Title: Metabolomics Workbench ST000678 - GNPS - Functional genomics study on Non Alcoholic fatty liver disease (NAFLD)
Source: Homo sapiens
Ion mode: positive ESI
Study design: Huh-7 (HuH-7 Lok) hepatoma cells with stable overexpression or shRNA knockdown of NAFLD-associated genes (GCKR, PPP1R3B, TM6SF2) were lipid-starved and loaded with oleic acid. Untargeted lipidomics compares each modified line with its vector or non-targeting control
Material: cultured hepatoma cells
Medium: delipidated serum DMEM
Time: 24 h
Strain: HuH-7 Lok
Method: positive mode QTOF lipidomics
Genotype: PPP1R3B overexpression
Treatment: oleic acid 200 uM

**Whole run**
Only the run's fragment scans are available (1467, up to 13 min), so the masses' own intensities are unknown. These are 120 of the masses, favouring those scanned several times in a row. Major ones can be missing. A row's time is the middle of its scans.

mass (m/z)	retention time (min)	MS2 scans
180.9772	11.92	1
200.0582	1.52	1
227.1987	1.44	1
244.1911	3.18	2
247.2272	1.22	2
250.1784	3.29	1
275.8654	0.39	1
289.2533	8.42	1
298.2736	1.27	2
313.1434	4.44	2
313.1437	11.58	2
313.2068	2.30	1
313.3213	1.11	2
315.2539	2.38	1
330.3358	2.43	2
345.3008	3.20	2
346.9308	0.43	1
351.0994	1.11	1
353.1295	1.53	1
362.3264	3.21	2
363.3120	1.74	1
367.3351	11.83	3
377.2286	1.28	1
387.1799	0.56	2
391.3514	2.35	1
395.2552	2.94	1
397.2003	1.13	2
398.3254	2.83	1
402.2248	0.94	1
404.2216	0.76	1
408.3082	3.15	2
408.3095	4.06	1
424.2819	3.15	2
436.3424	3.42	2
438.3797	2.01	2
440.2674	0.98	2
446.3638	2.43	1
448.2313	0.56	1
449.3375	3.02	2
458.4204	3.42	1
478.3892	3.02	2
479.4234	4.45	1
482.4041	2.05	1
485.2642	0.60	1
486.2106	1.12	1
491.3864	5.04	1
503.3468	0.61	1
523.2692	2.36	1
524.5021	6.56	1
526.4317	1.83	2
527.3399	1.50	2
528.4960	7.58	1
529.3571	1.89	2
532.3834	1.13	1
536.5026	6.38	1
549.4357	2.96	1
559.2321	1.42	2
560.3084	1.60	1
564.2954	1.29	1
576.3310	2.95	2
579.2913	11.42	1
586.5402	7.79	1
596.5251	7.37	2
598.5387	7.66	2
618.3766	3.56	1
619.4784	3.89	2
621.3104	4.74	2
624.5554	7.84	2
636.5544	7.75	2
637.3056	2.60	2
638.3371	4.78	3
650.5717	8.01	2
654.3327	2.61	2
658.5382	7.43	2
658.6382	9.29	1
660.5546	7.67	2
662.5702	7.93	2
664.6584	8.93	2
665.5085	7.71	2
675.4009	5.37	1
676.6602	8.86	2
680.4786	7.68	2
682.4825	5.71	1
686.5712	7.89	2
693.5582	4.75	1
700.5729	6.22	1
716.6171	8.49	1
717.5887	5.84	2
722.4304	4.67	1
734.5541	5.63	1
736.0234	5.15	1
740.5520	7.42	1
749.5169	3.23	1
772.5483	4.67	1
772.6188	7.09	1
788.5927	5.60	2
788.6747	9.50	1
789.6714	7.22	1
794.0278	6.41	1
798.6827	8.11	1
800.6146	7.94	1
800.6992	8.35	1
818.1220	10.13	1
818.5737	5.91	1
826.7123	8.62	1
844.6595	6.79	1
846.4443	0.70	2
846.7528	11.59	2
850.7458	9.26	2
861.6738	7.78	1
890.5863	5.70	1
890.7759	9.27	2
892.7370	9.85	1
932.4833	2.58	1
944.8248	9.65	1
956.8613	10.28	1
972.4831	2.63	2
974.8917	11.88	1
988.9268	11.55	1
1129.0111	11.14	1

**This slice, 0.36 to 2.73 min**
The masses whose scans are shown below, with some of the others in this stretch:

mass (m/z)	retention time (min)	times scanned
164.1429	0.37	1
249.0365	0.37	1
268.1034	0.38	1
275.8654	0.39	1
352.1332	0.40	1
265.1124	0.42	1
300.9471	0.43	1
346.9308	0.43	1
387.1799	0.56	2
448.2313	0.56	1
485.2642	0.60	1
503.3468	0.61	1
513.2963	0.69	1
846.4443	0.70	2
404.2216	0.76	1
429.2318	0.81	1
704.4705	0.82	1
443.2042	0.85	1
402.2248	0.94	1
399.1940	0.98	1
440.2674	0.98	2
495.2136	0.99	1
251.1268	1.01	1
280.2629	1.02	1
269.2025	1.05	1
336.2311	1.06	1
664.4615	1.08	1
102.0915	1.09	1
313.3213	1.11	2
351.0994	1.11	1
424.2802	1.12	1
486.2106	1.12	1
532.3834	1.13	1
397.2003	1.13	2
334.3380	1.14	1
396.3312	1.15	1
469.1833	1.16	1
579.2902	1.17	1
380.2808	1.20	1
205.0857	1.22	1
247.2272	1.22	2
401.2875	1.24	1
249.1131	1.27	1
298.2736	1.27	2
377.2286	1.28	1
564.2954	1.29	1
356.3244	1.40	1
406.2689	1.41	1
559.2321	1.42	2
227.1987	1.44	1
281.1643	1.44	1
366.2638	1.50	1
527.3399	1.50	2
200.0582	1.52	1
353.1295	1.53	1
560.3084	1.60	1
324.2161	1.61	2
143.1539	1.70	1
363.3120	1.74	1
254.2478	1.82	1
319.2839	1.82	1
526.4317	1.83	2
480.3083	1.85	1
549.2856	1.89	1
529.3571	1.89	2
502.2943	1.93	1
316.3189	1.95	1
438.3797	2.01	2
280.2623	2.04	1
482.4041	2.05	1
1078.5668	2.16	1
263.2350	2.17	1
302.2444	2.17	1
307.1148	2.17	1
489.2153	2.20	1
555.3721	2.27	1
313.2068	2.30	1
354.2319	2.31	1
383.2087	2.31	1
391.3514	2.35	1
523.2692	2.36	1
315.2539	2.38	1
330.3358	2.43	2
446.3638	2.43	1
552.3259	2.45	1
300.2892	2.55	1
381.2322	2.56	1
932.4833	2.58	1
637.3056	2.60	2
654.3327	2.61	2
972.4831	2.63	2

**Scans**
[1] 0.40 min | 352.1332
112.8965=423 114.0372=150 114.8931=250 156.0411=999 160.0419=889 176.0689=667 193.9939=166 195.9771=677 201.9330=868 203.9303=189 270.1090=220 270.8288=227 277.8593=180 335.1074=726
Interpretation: Best ion formula, uncertain: C16H22N3O4S+.

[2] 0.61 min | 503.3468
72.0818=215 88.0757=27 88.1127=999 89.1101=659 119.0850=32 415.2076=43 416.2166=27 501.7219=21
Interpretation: Fragments with one fitting formula: 88.1127 C5H14N+, 72.0818 C4H10N+. No formula scored well. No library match.

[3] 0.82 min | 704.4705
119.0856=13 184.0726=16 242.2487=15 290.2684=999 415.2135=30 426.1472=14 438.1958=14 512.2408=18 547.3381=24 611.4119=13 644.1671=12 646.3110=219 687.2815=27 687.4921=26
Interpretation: Candidate ion formulas, none certain: C40H66NO9+, score 0.11. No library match.

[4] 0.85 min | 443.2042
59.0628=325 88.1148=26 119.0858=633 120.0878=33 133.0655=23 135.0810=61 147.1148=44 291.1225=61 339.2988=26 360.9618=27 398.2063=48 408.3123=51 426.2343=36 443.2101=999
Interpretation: Fragments with one fitting formula: 135.0810 C9H11O+, 119.0858 C9H11+. No formula scored well. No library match.

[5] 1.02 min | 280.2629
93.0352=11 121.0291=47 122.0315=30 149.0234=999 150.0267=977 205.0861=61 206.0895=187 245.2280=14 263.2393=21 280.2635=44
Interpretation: Best ion formula, uncertain: C18H34NO+. This ion alone may not settle the call. Some main peaks are unassigned, so the spectrum may be mixed.

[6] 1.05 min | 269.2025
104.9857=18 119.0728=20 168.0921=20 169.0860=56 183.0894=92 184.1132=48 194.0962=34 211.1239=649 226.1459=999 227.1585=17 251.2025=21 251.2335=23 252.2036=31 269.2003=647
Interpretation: Candidate ion formulas, none certain: C18H25N2+, score 0.31. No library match.

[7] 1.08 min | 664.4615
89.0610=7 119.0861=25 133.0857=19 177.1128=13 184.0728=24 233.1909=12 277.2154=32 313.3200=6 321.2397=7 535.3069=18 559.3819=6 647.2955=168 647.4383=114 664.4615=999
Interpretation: Best ion formula, uncertain: C34H66NO11+. This spectrum alone may not be enough to confirm it. Estimated probability 0.56.
Annotated peaks:
  m/z 119.0861 C9H11+
  m/z 133.0857 C6H13O3+
  m/z 177.1128 C8H17O4+
  m/z 233.1909 C16H25O+
  m/z 277.2154 C18H29O2+
  m/z 321.2397 C20H33O3+
  m/z 535.3069 C26H47O11+
  m/z 647.4383 C34H63O11+ (loss of NH3)
  m/z 664.4615 C34H66NO11+ (precursor)
Structure candidates for C34H62O11 [M+NH4]+, most likely first:
  Oxtoxynol-10, CC(C)(C)CC(C)(C)c1ccc(OCCOCCOCCOCCOCCOCCOCCOCCOCCOCCO)cc1 (0.15)
  CCCCCCCCc1ccc(OCCOCCOCCOCCOCCOCCOCCOCCOCCOCCO)cc1 (0.05)
  not listed (0.80)

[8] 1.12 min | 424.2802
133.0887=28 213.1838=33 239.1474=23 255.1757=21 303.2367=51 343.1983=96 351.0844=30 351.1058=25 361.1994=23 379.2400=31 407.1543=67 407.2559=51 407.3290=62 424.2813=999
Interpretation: Best ion formula, uncertain: C22H38N3O5+.

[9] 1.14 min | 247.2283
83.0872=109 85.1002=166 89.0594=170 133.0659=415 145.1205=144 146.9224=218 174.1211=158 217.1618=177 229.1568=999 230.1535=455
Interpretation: Best ion formula, uncertain: C14H31O3+. A better scan would help confirm this.

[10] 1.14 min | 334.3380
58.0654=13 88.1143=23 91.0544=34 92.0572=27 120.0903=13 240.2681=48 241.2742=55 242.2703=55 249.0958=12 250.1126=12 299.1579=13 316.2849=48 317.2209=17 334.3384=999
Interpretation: Fragments with one fitting formula: 91.0544 C7H7+, 58.0654 C3H8N+. Commonly read as 91.0544 (benzyl or tropylium), though other structures fit. No formula scored well. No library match.

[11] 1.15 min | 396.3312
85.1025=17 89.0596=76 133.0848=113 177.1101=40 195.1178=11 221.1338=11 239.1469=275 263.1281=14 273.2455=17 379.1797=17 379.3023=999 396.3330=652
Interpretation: [M+NH4]+ of C20H42O6; a weak lead is 2-[2-[2-[2-(2-decoxyethoxy)ethoxy]ethoxy]ethoxy]ethanol, CCCCCCCCCCOCCOCCOCCOCCOCCO or something close to it. Estimated probability 0.51. Likely class: Organooxygen compounds.
Annotated peaks:
  m/z 89.0596 C4H9O2+
  m/z 133.0848 C6H13O3+
  m/z 379.3023 C20H43O6+ (loss of NH3)
  m/z 396.3330 C20H46NO6+ (precursor)
Structure candidates for C20H42O6 [M+NH4]+, most likely first:
  2-[2-[2-[2-(2-decoxyethoxy)ethoxy]ethoxy]ethoxy]ethanol, CCCCCCCCCCOCCOCCOCCOCCOCCO (0.35)
  CC(C)CCCCCCCOCCOCCOCCOCCOCCO (0.11)
  CCCCCCC(C)CCOCCOCCOCCOCCOCCO (0.05)
  CCCCC(C)CCCCOCCOCCOCCOCCOCCO (0.05)
  CCCCCCCC(C)COCCOCCOCCOCCOCCO (0.05)
  not listed (0.39)

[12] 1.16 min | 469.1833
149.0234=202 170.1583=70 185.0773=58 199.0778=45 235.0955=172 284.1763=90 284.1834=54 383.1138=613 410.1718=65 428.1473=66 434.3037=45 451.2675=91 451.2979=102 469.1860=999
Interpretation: Best ion formula, uncertain: C26H29O8+. This ion alone may not settle the call. Estimated probability 0.66.
Annotated peaks:
  m/z 149.0234 C8H5O3+
  m/z 235.0955 C13H15O4+
  m/z 284.1763 C19H24O2+•
  m/z 383.1138 C21H19O7+ (loss of C5H10O)
  m/z 410.1718 C24H26O6+•
  m/z 428.1473 C23H24O8+•
  m/z 469.1860 C26H29O8+ (precursor)

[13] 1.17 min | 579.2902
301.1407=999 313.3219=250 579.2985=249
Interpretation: Ion formula C32H44NaO8+; adduct and structure open. A better scan would help confirm this. Estimated probability 0.93.
Annotated peaks:
  m/z 301.1407 C16H22NaO4+
  m/z 579.2985 C32H44NaO8+ (precursor)

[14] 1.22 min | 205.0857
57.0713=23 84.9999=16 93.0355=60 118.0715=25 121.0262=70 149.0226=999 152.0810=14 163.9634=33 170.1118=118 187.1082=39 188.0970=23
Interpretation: [M+H-H2O]+ of C12H14O4; probably Monobutyl phthalate, CCCCOC(=O)c1ccccc1C(=O)O or a near isomer. Estimated probability 0.80. Likely class: Benzene and substituted derivatives.
Annotated peaks:
  m/z 149.0226 C8H5O3+ (loss of C4H8)
Structure candidates for C12H14O4 [M+H-H2O]+, most likely first:
  Monobutyl phthalate, CCCCOC(=O)c1ccccc1C(=O)O (0.38)
  not listed (0.62)

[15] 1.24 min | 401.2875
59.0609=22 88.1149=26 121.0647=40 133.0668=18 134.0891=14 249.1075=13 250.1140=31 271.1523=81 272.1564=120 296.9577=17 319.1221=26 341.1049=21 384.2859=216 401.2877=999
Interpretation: Comes out with scan 11, and the two masses fit one molecule, C20H42O6, as [M+NH4]+ there and [M+Na]+ here. That would make the ion C20H42NaO6+.
Annotated peaks:
  m/z 121.0647 C8H9O+
  m/z 271.1523 C12H24NaO5+
  m/z 401.2877 C20H42NaO6+ (precursor)

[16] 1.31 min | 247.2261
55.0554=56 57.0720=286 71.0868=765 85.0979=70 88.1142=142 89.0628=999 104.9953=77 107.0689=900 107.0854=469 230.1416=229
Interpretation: No formula scored well. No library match.

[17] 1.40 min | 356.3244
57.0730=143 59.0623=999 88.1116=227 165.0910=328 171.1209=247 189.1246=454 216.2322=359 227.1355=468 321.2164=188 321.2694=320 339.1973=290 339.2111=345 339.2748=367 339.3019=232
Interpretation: Fragments with one fitting formula: 88.1116 C5H14N+. No formula scored well. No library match.

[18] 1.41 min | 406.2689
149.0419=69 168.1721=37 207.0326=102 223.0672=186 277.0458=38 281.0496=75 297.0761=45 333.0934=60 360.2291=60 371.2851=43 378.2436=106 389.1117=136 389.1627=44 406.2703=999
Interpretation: Mass differences fit C2H6O to 360.2291. No formula scored well. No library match.

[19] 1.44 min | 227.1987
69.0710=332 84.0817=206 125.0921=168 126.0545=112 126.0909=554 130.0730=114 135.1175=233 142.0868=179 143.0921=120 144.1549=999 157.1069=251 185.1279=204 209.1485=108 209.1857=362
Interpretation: No formula scored well. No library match.

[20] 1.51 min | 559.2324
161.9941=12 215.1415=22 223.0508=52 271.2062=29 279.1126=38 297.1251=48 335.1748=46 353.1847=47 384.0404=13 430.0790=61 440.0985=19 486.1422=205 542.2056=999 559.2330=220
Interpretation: Mass differences fit NH3 to 542.2056. Candidate ion formulas, none certain: C34H31N4O4+, score 0.36. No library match.

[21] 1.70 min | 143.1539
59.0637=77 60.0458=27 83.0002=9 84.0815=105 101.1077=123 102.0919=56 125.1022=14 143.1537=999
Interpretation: Ion C8H19N2+, likely [M+H]+ of C8H18N2; structure open. Estimated probability 0.87.
Annotated peaks:
  m/z 84.0815 C5H10N+ (loss of C3H9N)
  m/z 101.1077 C5H13N2+ (loss of C3H6)
  m/z 143.1537 C8H19N2+ (precursor)
Structure candidates for C8H18N2 [M+H]+, most likely first:
  N,N'-di(propan-2-yl)ethene-1,2-diamine, CC(C)NC=CNC(C)C (0.06)
  N,N'-di(propan-2-yl)ethanimidamide, CC(=NC(C)C)NC(C)C (0.06)
  not listed (0.88)

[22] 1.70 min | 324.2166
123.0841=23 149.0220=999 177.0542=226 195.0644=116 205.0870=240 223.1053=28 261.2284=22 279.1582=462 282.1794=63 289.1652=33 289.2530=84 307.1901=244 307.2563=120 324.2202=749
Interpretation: Best ion formula, uncertain: C18H30NO4+. A better scan would help confirm this.

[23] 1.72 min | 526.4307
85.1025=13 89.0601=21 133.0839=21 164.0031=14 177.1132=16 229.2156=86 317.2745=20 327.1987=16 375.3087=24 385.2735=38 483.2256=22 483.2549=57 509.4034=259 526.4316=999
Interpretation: Ion C27H60NO8+, likely [M+NH4]+ of C27H56O8; structure open. Estimated probability 0.76. Likely class: Organooxygen compounds. A better scan would help confirm this.
Annotated peaks:
  m/z 229.2156 C14H29O2+
  m/z 327.1987 C14H31O8+
  m/z 509.4034 C27H57O8+ (loss of NH3)
  m/z 526.4316 C27H60NO8+ (precursor)
Structure candidates for C27H56O8 [M+NH4]+, most likely first:
  CCCCCCCCCCCCCOCCOCCOCCOCCOCCOCCOCCO (0.26)
  CC(C)CCCCCCCCCCOCCOCCOCCOCCOCCOCCOCCO (0.10)
  not listed (0.64)

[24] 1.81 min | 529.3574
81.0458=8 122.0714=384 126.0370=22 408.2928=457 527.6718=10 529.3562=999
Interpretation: Ion C30H49N4O2S+, likely [M]+ of C30H49N4O2S; structure open. Estimated probability 0.88. Likely class: Diazines.
Annotated peaks:
  m/z 122.0714 C6H8N3+
  m/z 126.0370 C6H8NS+
  m/z 408.2928 C24H42NO2S+
  m/z 529.3562 C30H49N4O2S+ (precursor)
Structure candidates for C30H49N4O2S [M]+, most likely first:
  CCCCCCCCC=CCCCCCCCC(=O)OCCc1sc[n+](Cc2cnc(C)nc2N)c1C (in silico) (0.14)
  not listed (0.86)

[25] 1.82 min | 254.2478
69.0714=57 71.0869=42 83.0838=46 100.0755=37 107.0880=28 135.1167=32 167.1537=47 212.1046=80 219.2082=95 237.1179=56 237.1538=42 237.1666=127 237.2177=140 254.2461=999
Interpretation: Best ion formula, uncertain: C16H32NO+.

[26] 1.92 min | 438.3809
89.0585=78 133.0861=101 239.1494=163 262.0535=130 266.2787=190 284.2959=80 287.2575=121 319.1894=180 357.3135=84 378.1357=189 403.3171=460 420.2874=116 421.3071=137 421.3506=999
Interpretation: Best ion formula, uncertain: C23H52NO6+. A better scan would help confirm this.

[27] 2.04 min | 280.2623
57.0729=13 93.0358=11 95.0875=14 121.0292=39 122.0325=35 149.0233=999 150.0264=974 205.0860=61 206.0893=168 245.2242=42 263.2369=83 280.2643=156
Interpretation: Best ion formula, uncertain: C18H34NO+. This ion alone may not settle the call. Some main peaks are unassigned, so the spectrum may be mixed.

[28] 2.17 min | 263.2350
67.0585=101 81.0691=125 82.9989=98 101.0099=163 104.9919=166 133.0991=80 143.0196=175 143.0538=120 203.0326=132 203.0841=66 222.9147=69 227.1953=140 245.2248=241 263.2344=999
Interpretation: Mass differences fit H2O to 245.2248. No formula scored well. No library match.

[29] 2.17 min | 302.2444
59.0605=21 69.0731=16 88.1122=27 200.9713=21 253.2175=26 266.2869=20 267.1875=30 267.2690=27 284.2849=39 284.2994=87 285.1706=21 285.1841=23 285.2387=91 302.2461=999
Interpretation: Fragments with one fitting formula: 88.1122 C5H14N+, 59.0605 C2H7N2+. No formula scored well. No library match.

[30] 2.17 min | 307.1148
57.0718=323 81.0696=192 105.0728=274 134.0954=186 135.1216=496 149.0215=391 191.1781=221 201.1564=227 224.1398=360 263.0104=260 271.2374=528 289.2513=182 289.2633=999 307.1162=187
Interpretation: Fragments with one fitting formula: 81.0696 C6H9+. No formula scored well. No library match.

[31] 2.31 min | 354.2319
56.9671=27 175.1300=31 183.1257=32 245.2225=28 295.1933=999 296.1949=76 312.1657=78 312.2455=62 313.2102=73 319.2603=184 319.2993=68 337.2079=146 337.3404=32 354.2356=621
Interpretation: No formula scored well. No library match.

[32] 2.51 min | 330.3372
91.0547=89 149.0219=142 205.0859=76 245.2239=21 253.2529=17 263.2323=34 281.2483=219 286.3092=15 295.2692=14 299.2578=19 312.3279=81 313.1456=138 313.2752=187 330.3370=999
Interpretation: Best ion formula, uncertain: C20H44NO2+.

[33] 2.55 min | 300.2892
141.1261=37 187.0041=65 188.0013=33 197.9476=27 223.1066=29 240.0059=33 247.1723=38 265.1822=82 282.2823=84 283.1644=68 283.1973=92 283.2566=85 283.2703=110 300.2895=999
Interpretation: Ion C18H38NO2+, likely [M+H]+ of C18H37NO2; structure open.

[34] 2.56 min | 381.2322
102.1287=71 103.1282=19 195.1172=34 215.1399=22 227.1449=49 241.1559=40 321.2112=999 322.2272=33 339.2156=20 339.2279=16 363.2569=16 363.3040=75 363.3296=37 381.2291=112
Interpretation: Mass differences fit C2H4O2 to 321.2112. Fragments with one fitting formula: 102.1287 C6H16N+. No formula scored well. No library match.

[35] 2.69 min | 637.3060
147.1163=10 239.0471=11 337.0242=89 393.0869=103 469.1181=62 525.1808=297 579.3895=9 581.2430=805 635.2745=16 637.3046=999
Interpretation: Best ion formula, uncertain: C33H51O8P2+. This ion alone may not settle the call. Estimated probability 0.76.
Annotated peaks:
  m/z 393.0869 C15H23O8P2+
  m/z 469.1181 C21H27O8P2+
  m/z 525.1808 C25H35O8P2+
  m/z 581.2430 C29H43O8P2+ (loss of C4H8)
  m/z 637.3046 C33H51O8P2+ (precursor)

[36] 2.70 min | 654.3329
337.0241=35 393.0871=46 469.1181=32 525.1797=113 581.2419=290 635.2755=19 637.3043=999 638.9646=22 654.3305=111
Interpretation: Tentatively CC(C)(C)c1ccc(OP2(=O)OCC3(CO2)COP(=O)(Oc2ccc(C(C)(C)C)cc2C(C)(C)C)OC3)c(C(C)(C)C)c1 (C33H50O8P2, [M+NH4]+). Estimated probability 0.63.
Annotated peaks:
  m/z 393.0871 C15H23O8P2+
  m/z 525.1797 C25H35O8P2+
  m/z 581.2419 C29H43O8P2+ (loss of C4H11N)
  m/z 637.3043 C33H51O8P2+ (loss of NH3)
  m/z 654.3305 C33H54NO8P2+ (precursor)
Structure candidates for C33H50O8P2 [M+NH4]+, most likely first:
  CC(C)(C)c1ccc(OP2(=O)OCC3(CO2)COP(=O)(Oc2ccc(C(C)(C)C)cc2C(C)(C)C)OC3)c(C(C)(C)C)c1 (0.63)
  not listed (0.37)

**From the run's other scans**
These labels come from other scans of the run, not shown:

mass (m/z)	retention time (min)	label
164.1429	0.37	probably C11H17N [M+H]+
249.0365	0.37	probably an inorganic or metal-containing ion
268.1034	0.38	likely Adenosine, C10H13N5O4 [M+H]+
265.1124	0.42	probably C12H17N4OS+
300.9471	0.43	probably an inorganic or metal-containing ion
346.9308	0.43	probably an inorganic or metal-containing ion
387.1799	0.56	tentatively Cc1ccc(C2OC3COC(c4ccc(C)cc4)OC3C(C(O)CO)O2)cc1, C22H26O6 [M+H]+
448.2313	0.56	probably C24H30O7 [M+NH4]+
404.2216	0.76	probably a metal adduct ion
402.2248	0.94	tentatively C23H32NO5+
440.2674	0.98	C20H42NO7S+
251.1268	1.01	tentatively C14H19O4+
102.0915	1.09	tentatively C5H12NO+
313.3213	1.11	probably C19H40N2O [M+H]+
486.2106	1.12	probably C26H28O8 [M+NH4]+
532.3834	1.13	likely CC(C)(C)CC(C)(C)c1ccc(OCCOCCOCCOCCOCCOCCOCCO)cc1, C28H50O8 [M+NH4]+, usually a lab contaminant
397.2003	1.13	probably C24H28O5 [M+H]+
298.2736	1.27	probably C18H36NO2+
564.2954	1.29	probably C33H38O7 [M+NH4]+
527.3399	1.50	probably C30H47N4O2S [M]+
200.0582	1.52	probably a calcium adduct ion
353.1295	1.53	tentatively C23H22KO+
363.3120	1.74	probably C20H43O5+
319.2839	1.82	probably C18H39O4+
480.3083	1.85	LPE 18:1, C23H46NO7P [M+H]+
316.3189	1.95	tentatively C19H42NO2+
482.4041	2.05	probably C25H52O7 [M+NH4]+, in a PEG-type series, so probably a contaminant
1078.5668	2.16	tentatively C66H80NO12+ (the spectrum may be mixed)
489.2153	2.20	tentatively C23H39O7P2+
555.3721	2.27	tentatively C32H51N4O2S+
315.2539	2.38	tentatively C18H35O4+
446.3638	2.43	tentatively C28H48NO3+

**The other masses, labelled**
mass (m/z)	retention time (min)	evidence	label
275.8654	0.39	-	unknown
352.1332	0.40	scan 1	tentatively C16H22N3O4S+
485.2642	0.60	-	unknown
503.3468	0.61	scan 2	unknown
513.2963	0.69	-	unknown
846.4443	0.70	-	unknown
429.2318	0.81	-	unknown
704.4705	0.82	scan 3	unknown
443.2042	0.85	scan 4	unknown
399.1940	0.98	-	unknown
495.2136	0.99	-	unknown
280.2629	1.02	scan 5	tentatively C18H34NO+ (the spectrum may be mixed)
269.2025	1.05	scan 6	unknown
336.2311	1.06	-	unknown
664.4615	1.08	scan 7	tentatively C34H66NO11+
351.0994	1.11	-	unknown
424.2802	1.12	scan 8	tentatively C22H38N3O5+
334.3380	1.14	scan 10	unknown
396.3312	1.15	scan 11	tentatively 2-[2-[2-[2-(2-decoxyethoxy)ethoxy]ethoxy]ethoxy]ethanol or an isomer, C20H42O6 [M+NH4]+, usually a lab contaminant
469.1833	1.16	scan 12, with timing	probably [M+H]+ of the molecule that gives 486.2106 (C26H28O8)
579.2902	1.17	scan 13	probably C32H44NaO8+
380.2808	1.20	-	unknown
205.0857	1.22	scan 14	likely Monobutyl phthalate or an isomer, C12H14O4 [M+H-H2O]+, usually a lab contaminant
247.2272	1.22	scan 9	tentatively C14H31O3+
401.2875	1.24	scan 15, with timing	probably [M+Na]+ of the molecule that gives 396.3312 (C20H42O6), usually a lab contaminant
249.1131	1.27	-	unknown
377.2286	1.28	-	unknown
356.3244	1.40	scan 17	unknown
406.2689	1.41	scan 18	unknown
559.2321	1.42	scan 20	unknown
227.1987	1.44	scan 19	unknown
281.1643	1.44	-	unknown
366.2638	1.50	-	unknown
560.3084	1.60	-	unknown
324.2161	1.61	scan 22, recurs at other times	tentatively C18H30NO4+ (perhaps background, or a peak's tail)
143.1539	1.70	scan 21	probably C8H18N2 [M+H]+
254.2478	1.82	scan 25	tentatively C16H32NO+
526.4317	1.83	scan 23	probably C27H56O8 [M+NH4]+, in a PEG-type series, so probably a contaminant
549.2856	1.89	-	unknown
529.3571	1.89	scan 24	probably C30H49N4O2S [M]+
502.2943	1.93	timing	probably [M+Na]+ of the molecule that gives 480.3083 (LPE 18:1)
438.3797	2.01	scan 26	tentatively C23H52NO6+, in a PEG-type series, so probably a contaminant
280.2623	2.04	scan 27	tentatively C18H34NO+ (the spectrum may be mixed)
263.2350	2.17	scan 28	unknown
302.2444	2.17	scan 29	unknown
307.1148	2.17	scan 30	unknown
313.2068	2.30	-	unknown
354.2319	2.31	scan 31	unknown
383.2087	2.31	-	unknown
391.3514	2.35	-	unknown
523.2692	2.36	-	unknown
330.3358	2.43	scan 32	tentatively C20H44NO2+
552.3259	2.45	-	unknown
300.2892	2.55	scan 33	probably C18H37NO2 [M+H]+
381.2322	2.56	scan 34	unknown
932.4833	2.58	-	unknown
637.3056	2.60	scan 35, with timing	probably [M+H]+ of the molecule that gives 654.3327 (C33H50O8P2), usually a lab contaminant
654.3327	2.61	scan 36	tentatively CC(C)(C)c1ccc(OP2(=O)OCC3(CO2)COP(=O)(Oc2ccc(C(C)(C)C)cc2C(C)(C)C)OC3)c(C(C)(C)C)c1, C33H50O8P2 [M+NH4]+, usually a lab contaminant
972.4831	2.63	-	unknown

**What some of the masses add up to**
- At 1.12 min, 2 masses probably come from one molecule, C26H28O8: 486.2106 [M+NH4]+ and 469.1833 [M+H]+.
- At 1.15 min, 2 masses probably come from one molecule, tentatively 2-[2-[2-[2-(2-decoxyethoxy)ethoxy]ethoxy]ethoxy]ethanol or an isomer (C20H42O6), usually a lab contaminant: 396.3312 [M+NH4]+ and 401.2875 [M+Na]+.
- At 1.85 min, 2 masses probably come from one molecule, LPE 18:1 (C23H46NO7P): 480.3083 [M+H]+ and 502.2943 [M+Na]+.
- At 2.61 min, 2 masses probably come from one molecule, tentatively CC(C)(C)c1ccc(OP2(=O)OCC3(CO2)COP(=O)(Oc2ccc(C(C)(C)C)cc2C(C)(C)C)OC3)c(C(C)(C)C)c1 (C33H50O8P2), usually a lab contaminant: 654.3327 [M+NH4]+ and 637.3056 [M+H]+.